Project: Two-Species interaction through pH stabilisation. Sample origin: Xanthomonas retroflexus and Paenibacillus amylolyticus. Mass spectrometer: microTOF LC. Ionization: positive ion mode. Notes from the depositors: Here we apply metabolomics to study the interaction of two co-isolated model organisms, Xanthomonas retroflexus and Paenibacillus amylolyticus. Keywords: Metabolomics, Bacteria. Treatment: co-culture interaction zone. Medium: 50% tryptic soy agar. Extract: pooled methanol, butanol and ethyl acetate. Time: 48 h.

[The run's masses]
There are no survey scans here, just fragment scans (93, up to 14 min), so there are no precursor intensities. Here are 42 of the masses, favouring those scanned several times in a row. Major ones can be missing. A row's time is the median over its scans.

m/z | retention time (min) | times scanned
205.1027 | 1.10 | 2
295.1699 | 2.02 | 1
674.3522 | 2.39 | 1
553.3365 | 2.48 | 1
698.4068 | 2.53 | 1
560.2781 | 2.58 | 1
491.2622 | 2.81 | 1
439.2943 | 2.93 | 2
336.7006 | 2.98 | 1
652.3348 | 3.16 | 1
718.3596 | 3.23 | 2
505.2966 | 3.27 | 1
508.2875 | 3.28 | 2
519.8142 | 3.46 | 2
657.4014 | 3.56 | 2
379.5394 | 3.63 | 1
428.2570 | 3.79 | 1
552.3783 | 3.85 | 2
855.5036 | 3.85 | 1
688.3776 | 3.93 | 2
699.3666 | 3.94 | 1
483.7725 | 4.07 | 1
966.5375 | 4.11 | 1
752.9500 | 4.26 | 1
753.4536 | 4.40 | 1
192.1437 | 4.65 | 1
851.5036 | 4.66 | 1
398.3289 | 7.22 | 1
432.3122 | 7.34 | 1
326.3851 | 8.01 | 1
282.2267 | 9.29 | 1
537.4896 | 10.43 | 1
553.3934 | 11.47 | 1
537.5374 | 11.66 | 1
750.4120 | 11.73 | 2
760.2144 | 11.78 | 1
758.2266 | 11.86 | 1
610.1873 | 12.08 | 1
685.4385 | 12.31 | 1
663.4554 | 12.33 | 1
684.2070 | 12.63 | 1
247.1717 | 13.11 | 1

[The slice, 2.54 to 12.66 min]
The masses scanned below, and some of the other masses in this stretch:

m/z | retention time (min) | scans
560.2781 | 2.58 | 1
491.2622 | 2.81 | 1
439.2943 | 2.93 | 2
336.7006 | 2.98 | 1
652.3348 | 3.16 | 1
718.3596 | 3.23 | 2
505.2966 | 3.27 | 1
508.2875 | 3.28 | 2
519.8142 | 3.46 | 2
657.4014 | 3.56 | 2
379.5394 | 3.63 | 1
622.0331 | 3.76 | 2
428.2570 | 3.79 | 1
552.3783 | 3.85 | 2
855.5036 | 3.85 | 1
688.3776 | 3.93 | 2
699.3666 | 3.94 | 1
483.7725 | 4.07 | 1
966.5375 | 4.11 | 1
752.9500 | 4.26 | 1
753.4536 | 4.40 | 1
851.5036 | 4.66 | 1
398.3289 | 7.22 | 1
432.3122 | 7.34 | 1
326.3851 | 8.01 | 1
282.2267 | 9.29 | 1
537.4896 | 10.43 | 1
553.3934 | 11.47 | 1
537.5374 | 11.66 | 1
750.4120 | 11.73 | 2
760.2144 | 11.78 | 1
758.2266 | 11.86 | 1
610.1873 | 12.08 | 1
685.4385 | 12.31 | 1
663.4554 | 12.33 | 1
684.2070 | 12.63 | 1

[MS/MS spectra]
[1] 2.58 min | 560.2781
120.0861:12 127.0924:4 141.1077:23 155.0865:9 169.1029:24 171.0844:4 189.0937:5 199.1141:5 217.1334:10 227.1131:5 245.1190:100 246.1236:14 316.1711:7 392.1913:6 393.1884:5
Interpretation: Likely CC(N)C(=O)N1CCCC1C(=O)NC(Cc1ccccc1)C(=O)N1CCCC1C(=O)NC(CCC(=O)O)C(=O)O or a close isomer (C27H37N5O8, [M+H]+). Confidence 0.74.
Peaks: 155.0865: C12H11+; 169.1029: C13H13+; 189.0937: C12H13O2+; 199.1141: C14H15O+; 245.1190: C15H17O3+

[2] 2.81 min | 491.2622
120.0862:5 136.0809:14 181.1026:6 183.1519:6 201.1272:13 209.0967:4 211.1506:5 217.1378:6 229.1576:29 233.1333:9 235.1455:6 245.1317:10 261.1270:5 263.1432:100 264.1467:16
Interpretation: Ion formula probably C23H35N6O6+. The call may need more than this one scan. Confidence 0.66.
Peaks: 181.1026: C14H13+; 183.1519: C10H19N2O+; 209.0967: C15H13O+; 233.1333: C18H17+; 235.1455: C13H19N2O2+

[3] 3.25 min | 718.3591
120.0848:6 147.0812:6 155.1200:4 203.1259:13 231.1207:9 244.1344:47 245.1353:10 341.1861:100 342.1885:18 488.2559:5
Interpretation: Ion formula probably C34H52N7O8S+. Confidence 0.58.
Peaks: 120.0848: C5H14NS+; 147.0812: C10H11O+; 155.1200: C8H15N2O+; 203.1259: C6H15N6O2+

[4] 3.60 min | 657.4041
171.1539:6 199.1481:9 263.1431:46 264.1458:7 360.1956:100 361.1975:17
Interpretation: Likely CC(C)C(N)C(=O)NC(C(=O)NC(C(=O)N1CCCC1C(=O)N1CCCC1C(=O)NC(Cc1ccccc1)C(=O)O)C(C)C)C(C)C or a close isomer (C34H52N6O7, [M+H]+). Confidence 0.72. Likely class: Polypeptides.
Peaks: 199.1481: C15H19+

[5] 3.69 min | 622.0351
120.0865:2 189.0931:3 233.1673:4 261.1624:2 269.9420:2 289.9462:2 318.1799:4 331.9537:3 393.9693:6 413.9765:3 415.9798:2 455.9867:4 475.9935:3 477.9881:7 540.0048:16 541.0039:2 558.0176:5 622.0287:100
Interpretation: Likely inorganic or metal-containing ion. This scan alone may not settle the call. Confidence 0.73.

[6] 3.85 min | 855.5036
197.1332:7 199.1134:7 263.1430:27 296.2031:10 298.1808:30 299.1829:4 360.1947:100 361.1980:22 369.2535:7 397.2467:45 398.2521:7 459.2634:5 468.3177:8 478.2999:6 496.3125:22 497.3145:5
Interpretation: Ion formula probably C43H67N8O10+. This scan alone may not settle the call. Confidence 0.70.
Peaks: 197.1332: C15H17+; 199.1134: C14H15O+
Candidates for C43H66N8O10 [M+H]+, with the chance of each: 0.10 CC(C)C(NC(=O)C(NC(=O)C1CCCN1C(=O)C(N)C(C)O)C(C)C)C(=O)NC(C(=O)N1CCCC1C(=O)N1CCCC1C(=O)NC(Cc1ccccc1)C(=O)O)C(C)C; 0.90 none of these

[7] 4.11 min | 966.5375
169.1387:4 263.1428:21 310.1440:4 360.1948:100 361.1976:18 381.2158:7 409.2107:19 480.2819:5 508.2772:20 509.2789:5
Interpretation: Ion formula probably C48H72N9O12+. This scan alone may not settle the call. Confidence 0.67.

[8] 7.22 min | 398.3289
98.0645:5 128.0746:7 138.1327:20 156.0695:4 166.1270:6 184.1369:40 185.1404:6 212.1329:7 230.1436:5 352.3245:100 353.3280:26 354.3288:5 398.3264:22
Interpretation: Ion formula probably C23H44NO4+. Confidence 0.73.
Peaks: 352.3245: C22H42NO2+; 398.3264: C23H44NO4+ (precursor)

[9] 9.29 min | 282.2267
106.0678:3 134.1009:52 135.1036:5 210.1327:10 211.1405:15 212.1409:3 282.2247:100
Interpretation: Ion formula probably C17H32NS+. Confidence 0.58.
Peaks: 106.0678: C4H12NS+; 134.1009: C6H16NS+; 210.1327: C12H20NS+; 282.2247: C17H32NS+ (precursor)

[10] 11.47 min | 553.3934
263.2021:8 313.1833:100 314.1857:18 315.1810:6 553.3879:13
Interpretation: Ion C30H58NaO5S+, likely [M+Na]+ of C30H58O5S; structure open. Confidence 0.71.
Candidates for C30H58O5S [M+Na]+, with the chance of each: 0.37 Didodecyl 3,3'-sulphinylbispropionate, CCCCCCCCCCCCOC(=O)CC[S+]([O-])CCC(=O)OCCCCCCCCCCCC; 0.63 none of these

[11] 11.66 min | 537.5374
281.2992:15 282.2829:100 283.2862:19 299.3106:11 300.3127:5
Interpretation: [M+H]+ of C34H68N2O2; a weak lead is N-[2-(hexadecanoylamino)ethyl]hexadecanamide, CCCCCCCCCCCCCCCC(=O)NCCNC(=O)CCCCCCCCCCCCCCC or something close to it. Confidence 0.68. Likely class: Fatty Acyls.
Peaks: 281.2992: C18H37N2+; 282.2829: C18H36NO+; 299.3106: C18H39N2O+

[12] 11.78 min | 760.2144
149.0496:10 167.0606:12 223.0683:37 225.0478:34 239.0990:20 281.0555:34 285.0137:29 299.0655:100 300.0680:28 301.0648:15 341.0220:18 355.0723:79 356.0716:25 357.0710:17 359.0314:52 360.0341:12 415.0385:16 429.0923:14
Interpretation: Likely siloxane background ion. This scan alone may not settle the call. Confidence 0.93.

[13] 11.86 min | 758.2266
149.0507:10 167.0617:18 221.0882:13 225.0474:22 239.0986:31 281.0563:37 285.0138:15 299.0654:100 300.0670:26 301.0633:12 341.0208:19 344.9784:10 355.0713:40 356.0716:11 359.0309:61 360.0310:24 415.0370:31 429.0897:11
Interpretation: Likely siloxane background ion. This scan alone may not settle the call. Confidence 0.93.

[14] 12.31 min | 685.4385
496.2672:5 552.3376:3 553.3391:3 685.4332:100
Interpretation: Ion formula probably C42H63NaO4P+. Confidence 0.83. Likely class: Organic phosphoric acids and derivatives. Another ion of the same compound would help confirm this.
Peaks: 553.3391: C32H51NaO4P+; 685.4332: C42H63NaO4P+ (precursor)

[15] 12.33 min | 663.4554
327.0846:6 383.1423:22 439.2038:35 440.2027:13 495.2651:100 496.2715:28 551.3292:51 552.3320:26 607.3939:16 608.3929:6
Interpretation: [M+H]+ of C42H63O4P, probably Tris(2,4-di-tert-butylphenyl)phosphate, CC(C)(C)c1ccc(OP(=O)(Oc2ccc(C(C)(C)C)cc2C(C)(C)C)Oc2ccc(C(C)(C)C)cc2C(C)(C)C)c(C(C)(C)C)c1. Confidence 0.84. Likely class: Organic phosphoric acids and derivatives.
Peaks: 383.1423: C22H24O4P+; 439.2038: C26H32O4P+; 495.2651: C30H40O4P+; 551.3292: C34H48O4P+; 607.3939: C38H56O4P+
Candidates for C42H63O4P [M+H]+, with the chance of each: 0.84 Tris(2,4-di-tert-butylphenyl)phosphate, CC(C)(C)c1ccc(OP(=O)(Oc2ccc(C(C)(C)C)cc2C(C)(C)C)Oc2ccc(C(C)(C)C)cc2C(C)(C)C)c(C(C)(C)C)c1; 0.16 none of these

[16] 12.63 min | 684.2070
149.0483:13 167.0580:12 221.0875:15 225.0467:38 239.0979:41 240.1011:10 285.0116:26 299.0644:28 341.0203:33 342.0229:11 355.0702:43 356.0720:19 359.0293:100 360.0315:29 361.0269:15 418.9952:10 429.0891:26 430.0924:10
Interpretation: Likely siloxane background ion. Confidence 0.95.

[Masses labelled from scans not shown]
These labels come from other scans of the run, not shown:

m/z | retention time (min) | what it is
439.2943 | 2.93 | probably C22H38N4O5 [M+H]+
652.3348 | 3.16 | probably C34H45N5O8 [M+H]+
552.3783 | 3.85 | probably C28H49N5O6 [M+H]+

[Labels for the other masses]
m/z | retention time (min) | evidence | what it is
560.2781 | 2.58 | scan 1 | likely CC(N)C(=O)N1CCCC1C(=O)NC(Cc1ccccc1)C(=O)N1CCCC1C(=O)NC(CCC(=O)O)C(=O)O or an isomer, C27H37N5O8 [M+H]+
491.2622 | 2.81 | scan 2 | tentatively C23H35N6O6+
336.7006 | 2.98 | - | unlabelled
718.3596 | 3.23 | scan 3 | tentatively C34H52N7O8S+
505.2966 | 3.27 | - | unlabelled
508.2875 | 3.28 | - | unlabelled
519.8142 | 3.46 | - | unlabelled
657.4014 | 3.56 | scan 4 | likely CC(C)C(N)C(=O)NC(C(=O)NC(C(=O)N1CCCC1C(=O)N1CCCC1C(=O)NC(Cc1ccccc1)C(=O)O)C(C)C)C(C)C or an isomer, C34H52N6O7 [M+H]+
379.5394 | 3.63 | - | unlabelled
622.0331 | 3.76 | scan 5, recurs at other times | probably an inorganic or metal-containing ion (perhaps background, or a peak's tail)
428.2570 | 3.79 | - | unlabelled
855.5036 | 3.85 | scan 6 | tentatively C43H67N8O10+
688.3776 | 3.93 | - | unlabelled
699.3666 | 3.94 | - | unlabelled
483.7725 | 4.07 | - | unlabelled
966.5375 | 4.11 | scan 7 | tentatively C48H72N9O12+
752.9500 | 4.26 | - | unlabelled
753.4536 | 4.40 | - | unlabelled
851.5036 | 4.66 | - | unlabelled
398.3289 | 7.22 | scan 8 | tentatively C23H44NO4+
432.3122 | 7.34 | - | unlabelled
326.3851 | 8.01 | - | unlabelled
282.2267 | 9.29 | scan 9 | tentatively C17H32NS+
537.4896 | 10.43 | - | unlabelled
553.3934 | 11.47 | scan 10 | probably C30H58O5S [M+Na]+
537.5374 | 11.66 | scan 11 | tentatively N-[2-(hexadecanoylamino)ethyl]hexadecanamide or an isomer, C34H68N2O2 [M+H]+, usually a lab contaminant
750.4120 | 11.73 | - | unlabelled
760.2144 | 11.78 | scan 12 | probably a siloxane background ion
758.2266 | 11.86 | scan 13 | probably a siloxane background ion
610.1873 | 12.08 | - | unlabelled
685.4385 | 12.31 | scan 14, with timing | probably [M+Na]+ of the molecule that gives 663.4554 (likely Tris(2,4-di-tert-butylphenyl)phosphate), usually a lab contaminant
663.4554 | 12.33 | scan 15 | likely Tris(2,4-di-tert-butylphenyl)phosphate, C42H63O4P [M+H]+, usually a lab contaminant
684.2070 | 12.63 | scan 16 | probably a siloxane background ion

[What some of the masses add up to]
- At 12.33 min, 2 masses probably come from one molecule, likely Tris(2,4-di-tert-butylphenyl)phosphate (C42H63O4P), usually a lab contaminant: 663.4554 [M+H]+ and 685.4385 [M+Na]+.